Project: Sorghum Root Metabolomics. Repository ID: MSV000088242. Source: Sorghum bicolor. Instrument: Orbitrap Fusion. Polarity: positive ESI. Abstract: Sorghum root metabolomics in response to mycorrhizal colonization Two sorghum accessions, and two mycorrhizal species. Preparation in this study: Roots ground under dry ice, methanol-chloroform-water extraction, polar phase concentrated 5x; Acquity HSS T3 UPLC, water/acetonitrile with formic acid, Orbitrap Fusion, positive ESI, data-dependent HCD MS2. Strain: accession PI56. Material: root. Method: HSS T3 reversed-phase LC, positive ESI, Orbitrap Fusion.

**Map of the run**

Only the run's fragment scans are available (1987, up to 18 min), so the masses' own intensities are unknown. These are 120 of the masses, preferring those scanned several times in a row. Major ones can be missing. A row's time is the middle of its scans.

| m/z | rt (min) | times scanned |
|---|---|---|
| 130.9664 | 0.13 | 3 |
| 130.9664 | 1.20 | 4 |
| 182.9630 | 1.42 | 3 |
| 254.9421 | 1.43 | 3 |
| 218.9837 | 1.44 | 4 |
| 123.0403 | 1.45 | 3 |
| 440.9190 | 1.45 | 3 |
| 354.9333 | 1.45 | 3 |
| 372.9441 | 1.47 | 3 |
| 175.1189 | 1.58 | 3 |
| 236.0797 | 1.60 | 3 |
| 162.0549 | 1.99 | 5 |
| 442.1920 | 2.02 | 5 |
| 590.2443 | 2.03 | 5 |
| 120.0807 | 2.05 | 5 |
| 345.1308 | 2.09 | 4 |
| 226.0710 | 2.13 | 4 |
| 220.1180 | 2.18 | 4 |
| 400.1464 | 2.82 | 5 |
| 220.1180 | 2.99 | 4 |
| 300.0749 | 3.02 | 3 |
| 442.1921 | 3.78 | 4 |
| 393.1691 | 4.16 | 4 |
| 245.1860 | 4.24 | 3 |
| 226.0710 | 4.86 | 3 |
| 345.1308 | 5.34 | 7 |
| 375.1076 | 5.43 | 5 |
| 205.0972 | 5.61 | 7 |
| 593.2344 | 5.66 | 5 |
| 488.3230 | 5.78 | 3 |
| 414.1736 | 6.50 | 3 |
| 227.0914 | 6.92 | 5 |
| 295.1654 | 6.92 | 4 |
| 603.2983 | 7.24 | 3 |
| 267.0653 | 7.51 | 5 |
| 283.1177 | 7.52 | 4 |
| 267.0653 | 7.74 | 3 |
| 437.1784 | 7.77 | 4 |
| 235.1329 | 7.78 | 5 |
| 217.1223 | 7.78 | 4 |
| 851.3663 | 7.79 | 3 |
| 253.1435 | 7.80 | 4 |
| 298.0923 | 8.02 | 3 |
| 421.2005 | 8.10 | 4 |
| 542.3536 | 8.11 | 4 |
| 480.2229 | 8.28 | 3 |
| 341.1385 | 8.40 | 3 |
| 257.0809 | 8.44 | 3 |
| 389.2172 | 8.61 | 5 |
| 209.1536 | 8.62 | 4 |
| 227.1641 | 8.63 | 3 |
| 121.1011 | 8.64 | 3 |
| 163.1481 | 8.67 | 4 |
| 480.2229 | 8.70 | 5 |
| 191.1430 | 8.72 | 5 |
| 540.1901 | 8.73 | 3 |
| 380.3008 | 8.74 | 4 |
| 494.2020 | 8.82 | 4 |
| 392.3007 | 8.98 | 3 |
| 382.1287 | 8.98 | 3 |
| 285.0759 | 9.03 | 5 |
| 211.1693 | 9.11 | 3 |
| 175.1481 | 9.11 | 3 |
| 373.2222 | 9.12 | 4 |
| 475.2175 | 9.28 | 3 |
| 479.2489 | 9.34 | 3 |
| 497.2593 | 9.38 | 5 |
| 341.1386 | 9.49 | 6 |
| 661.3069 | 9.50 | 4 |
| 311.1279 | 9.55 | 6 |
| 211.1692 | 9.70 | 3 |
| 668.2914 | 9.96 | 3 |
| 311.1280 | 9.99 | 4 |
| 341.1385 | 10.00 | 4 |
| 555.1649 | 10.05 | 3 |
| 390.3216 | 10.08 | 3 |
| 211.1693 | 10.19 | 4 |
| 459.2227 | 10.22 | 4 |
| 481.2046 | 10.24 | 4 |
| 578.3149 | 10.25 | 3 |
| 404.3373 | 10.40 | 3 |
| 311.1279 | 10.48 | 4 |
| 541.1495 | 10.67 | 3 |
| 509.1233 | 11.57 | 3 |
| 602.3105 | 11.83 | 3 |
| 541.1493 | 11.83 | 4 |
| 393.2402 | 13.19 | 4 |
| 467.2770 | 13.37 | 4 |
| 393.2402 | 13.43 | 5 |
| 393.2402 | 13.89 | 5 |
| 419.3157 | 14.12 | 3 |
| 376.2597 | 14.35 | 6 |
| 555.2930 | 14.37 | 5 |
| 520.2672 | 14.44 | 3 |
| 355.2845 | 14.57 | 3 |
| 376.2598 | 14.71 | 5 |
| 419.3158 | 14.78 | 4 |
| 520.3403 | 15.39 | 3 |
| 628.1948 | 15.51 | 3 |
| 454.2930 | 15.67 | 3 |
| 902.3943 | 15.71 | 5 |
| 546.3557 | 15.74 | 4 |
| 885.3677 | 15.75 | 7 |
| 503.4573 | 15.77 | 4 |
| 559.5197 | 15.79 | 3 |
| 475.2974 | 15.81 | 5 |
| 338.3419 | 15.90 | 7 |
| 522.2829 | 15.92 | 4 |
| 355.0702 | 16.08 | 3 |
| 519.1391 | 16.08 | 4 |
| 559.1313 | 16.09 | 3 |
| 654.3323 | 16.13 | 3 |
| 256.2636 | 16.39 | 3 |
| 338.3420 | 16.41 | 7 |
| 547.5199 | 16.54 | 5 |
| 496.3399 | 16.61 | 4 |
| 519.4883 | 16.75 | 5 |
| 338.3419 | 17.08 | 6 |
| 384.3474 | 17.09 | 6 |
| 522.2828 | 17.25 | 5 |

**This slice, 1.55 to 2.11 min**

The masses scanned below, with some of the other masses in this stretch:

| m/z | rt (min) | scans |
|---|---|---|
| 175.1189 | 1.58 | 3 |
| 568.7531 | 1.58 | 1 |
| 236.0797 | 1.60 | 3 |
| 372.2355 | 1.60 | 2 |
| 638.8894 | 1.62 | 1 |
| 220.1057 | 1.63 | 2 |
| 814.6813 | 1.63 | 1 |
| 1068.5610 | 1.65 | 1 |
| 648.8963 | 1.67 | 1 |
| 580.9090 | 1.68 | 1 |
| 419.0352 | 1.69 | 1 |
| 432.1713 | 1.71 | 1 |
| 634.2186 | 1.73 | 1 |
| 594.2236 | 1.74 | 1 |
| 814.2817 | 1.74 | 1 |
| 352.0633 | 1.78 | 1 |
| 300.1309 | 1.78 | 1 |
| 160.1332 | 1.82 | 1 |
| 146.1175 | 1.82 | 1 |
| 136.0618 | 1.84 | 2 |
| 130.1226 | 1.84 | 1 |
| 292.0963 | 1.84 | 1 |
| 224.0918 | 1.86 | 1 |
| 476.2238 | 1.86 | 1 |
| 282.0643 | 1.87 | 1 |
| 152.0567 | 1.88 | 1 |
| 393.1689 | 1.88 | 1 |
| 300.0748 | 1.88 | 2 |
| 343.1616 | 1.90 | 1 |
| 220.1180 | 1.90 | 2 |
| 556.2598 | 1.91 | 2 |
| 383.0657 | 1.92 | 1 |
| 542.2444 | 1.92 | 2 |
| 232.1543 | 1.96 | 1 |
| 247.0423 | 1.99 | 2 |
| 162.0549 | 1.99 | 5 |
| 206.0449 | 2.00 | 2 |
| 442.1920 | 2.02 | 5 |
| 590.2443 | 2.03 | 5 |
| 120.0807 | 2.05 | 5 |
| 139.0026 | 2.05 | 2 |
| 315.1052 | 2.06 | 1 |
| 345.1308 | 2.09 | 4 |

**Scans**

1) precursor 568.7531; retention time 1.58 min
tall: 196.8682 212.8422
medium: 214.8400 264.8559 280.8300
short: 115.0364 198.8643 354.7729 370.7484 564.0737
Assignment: Reads as inorganic or metal-containing ion.

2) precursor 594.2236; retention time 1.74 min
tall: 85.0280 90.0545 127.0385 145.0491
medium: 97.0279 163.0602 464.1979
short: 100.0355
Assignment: The ion is C21H40NO18+. Likely class: Organooxygen compounds.
Assigned peaks:
  163.0602 C6H11O5+
  145.0491 C6H9O4+
  127.0385 C6H7O3+
  97.0279 C5H5O2+
  85.0280 C4H5O2+

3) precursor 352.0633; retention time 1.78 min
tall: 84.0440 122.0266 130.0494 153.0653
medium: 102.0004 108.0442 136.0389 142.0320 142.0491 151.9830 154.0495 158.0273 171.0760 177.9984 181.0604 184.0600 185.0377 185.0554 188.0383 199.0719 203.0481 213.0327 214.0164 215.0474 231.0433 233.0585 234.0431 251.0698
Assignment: The ion is C11H18N3O6S2+.
Assigned peaks:
  251.0698 C8H15N2O5S+
  234.0431 C8H12NO5S+
  233.0585 C8H13N2O4S+
  231.0433 C8H11N2O4S+
  215.0474 C8H11N2O3S+
  214.0164 C8H8NO4S+
  213.0327 C8H9N2O3S+
  203.0481 C7H11N2O3S+
  185.0554 C7H9N2O4+
  185.0377 C7H9N2O2S+
  184.0600 C8H10NO4+
  181.0604 C8H9N2O3+
  177.9984 C5H8NO2S2+
  171.0760 C7H11N2O3+
  158.0273 C6H8NO2S+
  154.0495 C7H8NO3+
  153.0653 C7H9N2O2+
  151.9830 C3H6NO2S2+
  142.0491 C6H8NO3+
  142.0320 C6H8NOS+
  136.0389 C7H6NO2+
  130.0494 C5H8NO3+
  122.0266 C3H8NO2S+
  108.0442 C6H6NO+
  102.0004 C3H4NOS+
  84.0440 C4H6NO+

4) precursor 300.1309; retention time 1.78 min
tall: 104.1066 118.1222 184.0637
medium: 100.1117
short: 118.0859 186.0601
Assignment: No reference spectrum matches. Formula: undetermined. Fragments with one fitting formula: 118.1222 C6H16NO+, 104.1066 C5H14NO+, 100.1117 C6H14N+.

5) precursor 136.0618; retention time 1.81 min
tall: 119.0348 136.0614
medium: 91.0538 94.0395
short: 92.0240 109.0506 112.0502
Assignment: The ion is C5H6N5+.
Assigned peaks:
  136.0614 precursor
  119.0348 C5H3N4+ (NH3 lost)
  109.0506 C4H5N4+ (HCN lost)
  94.0395 C4H4N3+ (CH2N2 lost)
  92.0240 C4H2N3+ (CH4N2 lost)

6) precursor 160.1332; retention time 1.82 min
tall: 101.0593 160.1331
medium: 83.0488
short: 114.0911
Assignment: The ion is C8H18NO2+.
Possible structures for C8H18NO2 [M]+ (probability):
  (2-hydroxy-4-oxopentyl)-trimethylazanium, CC(=O)CC(O)C[N+](C)(C)C, p=46%
  none of these, p=54%
Assigned peaks:
  160.1331 precursor
  101.0593 C5H9O2+ (C3H9N lost)
  83.0488 C5H7O+

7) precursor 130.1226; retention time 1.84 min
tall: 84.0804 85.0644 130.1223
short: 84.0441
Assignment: The ion is C7H16NO+.
Assigned peaks:
  130.1223 precursor
  85.0644 C5H9O+ (C2H7N lost)
  84.0804 C5H10N+ (C2H6O lost)

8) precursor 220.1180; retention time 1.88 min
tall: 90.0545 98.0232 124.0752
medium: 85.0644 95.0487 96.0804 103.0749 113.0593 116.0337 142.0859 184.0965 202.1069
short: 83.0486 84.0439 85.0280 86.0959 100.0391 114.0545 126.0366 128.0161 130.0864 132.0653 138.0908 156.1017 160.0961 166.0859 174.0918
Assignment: Formula C9H17NO5, ion [M+H]+. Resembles pantothenic acid (CC(C)(CO)C(O)C(=O)NCCC(=O)O) but not peak for peak; possibly an isomer.
Assigned peaks:
  202.1069 C9H16NO4+ (H2O lost)
  184.0965 C9H14NO3+ (2 H2O lost)
  142.0859 C7H12NO2+ (C2H6O3 lost)
  124.0752 C7H10NO+
  116.0337 C4H6NO3+
  98.0232 C4H4NO2+
  95.0487 C6H7O+
  90.0545 C3H8NO2+
  85.0644 C5H9O+

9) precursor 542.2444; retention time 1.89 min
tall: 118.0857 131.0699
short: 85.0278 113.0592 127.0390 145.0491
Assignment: Best ion formula, uncertain: C22H40NO14+.
Assigned peaks:
  145.0491 C6H9O4+
  131.0699 C6H11O3+
  118.0857 C5H12NO2+
  113.0592 C6H9O2+
  85.0278 C4H5O2+

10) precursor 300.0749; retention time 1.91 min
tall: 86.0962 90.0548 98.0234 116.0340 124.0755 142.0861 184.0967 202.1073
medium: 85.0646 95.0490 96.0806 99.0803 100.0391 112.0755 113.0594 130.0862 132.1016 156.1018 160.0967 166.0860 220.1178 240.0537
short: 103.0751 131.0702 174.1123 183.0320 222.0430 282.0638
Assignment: C9H18NO8S+; most likely C9H17NO8S as [M+H]+. No structure assigned.
Possible structures for C9H17NO8S [M+H]+ (probability):
  CC(C)(COS(=O)(=O)O)C(O)C(=O)NCCC(=O)O (in silico), p=14%
  CC(C)(CO)C(OS(=O)(=O)O)C(=O)NCCC(=O)O (in silico), p=4%
  CC(C)(CO)C(O)C(=O)NCCC(=O)OS(=O)(=O)O, p=3%
  none of these, p=79%
Assigned peaks:
  282.0638 C9H16NO7S+ (H2O lost)
  240.0537 C7H14NO6S+ (C2H4O2 lost)
  220.1178 C9H18NO5+ (SO3 lost)
  202.1073 C9H16NO4+ (H2O4S lost)
  183.0320 C5H11O5S+
  160.0967 C7H14NO3+
  156.1018 C8H14NO2+
  142.0861 C7H12NO2+
  132.1016 C6H14NO2+
  131.0702 C6H11O3+
  130.0862 C6H12NO2+
  124.0755 C7H10NO+
  116.0340 C4H6NO3+
  113.0594 C6H9O2+
  112.0755 C6H10NO+
  100.0391 C4H6NO2+
  99.0803 C6H11O+
  98.0234 C4H4NO2+
  96.0806 C6H10N+
  95.0490 C6H7O+
  90.0548 C3H8NO2+
  86.0962 C5H12N+
  85.0646 C5H9O+

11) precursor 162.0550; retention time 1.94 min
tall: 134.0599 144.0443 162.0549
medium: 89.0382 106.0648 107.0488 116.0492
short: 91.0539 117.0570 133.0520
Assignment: The ion is C9H8NO2+.
Assigned peaks:
  162.0549 precursor
  144.0443 C9H6NO+ (H2O lost)
  134.0599 C8H8NO+ (CO lost)
  116.0492 C8H6N+ (CH2O2 lost)
  107.0488 C7H7O+ (C2HNO lost)
  106.0648 C7H8N+ (C2O2 lost)
  89.0382 C7H5+ (C2H3NO2 lost)

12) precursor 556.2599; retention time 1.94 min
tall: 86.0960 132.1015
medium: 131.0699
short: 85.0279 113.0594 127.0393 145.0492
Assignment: Best ion formula, uncertain: C23H42NO14+.
Assigned peaks:
  145.0492 C6H9O4+
  132.1015 C6H14NO2+
  131.0699 C6H11O3+
  86.0960 C5H12N+

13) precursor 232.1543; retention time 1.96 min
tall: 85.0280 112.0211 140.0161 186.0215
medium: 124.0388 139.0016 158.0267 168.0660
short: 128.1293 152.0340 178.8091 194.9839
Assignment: The ion is C11H22NO4+. Some main peaks are unassigned, so the spectrum may be mixed.

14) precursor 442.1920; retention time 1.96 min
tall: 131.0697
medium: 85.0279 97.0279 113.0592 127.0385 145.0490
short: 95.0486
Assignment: C17H32NO12+; most likely C17H28O12 as [M+NH4]+. No structure assigned.
Assigned peaks:
  145.0490 C6H9O4+
  131.0697 C6H11O3+
  127.0385 C6H7O3+
  113.0592 C6H9O2+
  97.0279 C5H5O2+
  85.0279 C4H5O2+

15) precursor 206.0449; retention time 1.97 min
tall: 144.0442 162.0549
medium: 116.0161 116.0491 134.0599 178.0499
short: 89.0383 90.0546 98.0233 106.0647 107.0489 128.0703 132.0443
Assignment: C10H8NO4+; most likely C10H7NO4 as [M+H]+. No structure assigned. Likely class: Quinolines and derivatives.
Assigned peaks:
  178.0499 C9H8NO3+ (CO lost)
  162.0549 C9H8NO2+ (CO2 lost)
  144.0442 C9H6NO+ (CH2O3 lost)
  134.0599 C8H8NO+ (C2O3 lost)
  116.0491 C8H6N+ (C2H2O4 lost)
  106.0647 C7H8N+ (C3O4 lost)

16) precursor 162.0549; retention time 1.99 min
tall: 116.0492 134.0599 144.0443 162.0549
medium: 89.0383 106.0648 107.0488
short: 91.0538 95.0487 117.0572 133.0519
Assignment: The ion is C9H8NO2+.
Assigned peaks:
  162.0549 precursor
  144.0443 C9H6NO+ (H2O lost)
  134.0599 C8H8NO+ (CO lost)
  116.0492 C8H6N+ (CH2O2 lost)
  107.0488 C7H7O+ (C2HNO lost)
  106.0648 C7H8N+ (C2O2 lost)
  89.0383 C7H5+ (C2H3NO2 lost)

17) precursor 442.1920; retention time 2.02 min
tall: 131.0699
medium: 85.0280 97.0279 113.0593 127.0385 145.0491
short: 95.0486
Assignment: C17H32NO12+; most likely C17H28O12 as [M+NH4]+. No structure assigned.
Assigned peaks:
  145.0491 C6H9O4+
  131.0699 C6H11O3+
  127.0385 C6H7O3+
  113.0593 C6H9O2+
  97.0279 C5H5O2+
  85.0280 C4H5O2+

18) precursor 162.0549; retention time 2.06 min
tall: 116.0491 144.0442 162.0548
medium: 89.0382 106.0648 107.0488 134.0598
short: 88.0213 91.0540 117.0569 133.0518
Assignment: The ion is C9H8NO2+.
Assigned peaks:
  162.0548 precursor
  144.0442 C9H6NO+ (H2O lost)
  134.0598 C8H8NO+ (CO lost)
  116.0491 C8H6N+ (CH2O2 lost)
  107.0488 C7H7O+ (C2HNO lost)
  106.0648 C7H8N+ (C2O2 lost)
  89.0382 C7H5+ (C2H3NO2 lost)

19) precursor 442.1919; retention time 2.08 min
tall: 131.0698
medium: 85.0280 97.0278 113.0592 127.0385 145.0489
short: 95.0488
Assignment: C17H32NO12+; most likely C17H28O12 as [M+NH4]+. No structure assigned.
Assigned peaks:
  145.0489 C6H9O4+
  131.0698 C6H11O3+
  127.0385 C6H7O3+
  113.0592 C6H9O2+
  97.0278 C5H5O2+
  85.0280 C4H5O2+

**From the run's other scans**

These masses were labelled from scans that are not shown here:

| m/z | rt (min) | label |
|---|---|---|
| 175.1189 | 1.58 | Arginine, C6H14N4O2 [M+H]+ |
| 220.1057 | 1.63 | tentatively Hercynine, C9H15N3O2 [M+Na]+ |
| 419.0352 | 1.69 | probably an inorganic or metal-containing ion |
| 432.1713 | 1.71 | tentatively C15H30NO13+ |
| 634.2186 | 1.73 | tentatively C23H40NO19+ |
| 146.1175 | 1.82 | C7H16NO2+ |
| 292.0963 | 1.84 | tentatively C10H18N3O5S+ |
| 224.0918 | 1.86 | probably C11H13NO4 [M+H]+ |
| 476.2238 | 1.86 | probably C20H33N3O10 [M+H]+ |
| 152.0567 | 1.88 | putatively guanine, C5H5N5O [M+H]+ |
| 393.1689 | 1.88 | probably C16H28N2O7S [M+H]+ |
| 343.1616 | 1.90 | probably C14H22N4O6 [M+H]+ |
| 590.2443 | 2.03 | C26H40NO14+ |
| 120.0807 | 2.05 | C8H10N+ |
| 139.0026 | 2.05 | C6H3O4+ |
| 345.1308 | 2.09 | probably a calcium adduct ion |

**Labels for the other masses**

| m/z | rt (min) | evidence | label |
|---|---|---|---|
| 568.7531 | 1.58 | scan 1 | probably an inorganic or metal-containing ion |
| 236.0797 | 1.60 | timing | probably [M+K]+ of the molecule that gives 220.1057 (tentatively Hercynine) |
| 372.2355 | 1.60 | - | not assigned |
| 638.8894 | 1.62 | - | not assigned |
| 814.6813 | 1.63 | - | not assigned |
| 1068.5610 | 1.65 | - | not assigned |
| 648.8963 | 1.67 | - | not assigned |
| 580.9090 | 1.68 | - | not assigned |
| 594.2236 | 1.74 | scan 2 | C21H40NO18+ |
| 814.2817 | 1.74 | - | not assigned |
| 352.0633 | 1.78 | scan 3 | C11H18N3O6S2+ |
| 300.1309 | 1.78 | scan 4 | not assigned |
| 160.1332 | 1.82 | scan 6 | C8H18NO2+ |
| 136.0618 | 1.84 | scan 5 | C5H6N5+ |
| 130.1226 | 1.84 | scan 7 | C7H16NO+ |
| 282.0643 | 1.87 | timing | probably [M+H-H2O]+ of the molecule that gives 300.0748 (C9H17NO8S) |
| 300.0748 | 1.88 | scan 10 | probably C9H17NO8S [M+H]+ |
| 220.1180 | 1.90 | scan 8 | tentatively pantothenic acid or an isomer, C9H17NO5 [M+H]+ |
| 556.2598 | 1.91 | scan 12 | tentatively C23H42NO14+ |
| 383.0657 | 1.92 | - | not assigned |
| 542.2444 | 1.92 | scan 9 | tentatively C22H40NO14+ |
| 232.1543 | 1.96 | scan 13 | probably C11H22NO4+ (the spectrum may be mixed) |
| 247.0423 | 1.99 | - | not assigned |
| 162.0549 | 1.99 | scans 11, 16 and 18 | C9H8NO2+ |
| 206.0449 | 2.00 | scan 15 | probably C10H7NO4 [M+H]+ |
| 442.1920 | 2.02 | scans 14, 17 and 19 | probably C17H28O12 [M+NH4]+ |
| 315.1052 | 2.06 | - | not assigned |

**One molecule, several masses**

- At 1.63 min, 2 masses probably come from one molecule, tentatively Hercynine (C9H15N3O2): 220.1057 [M+Na]+ and 236.0797 [M+K]+.
- At 1.88 min, 2 masses probably come from one molecule, C9H17NO8S: 300.0748 [M+H]+ and 282.0643 [M+H-H2O]+.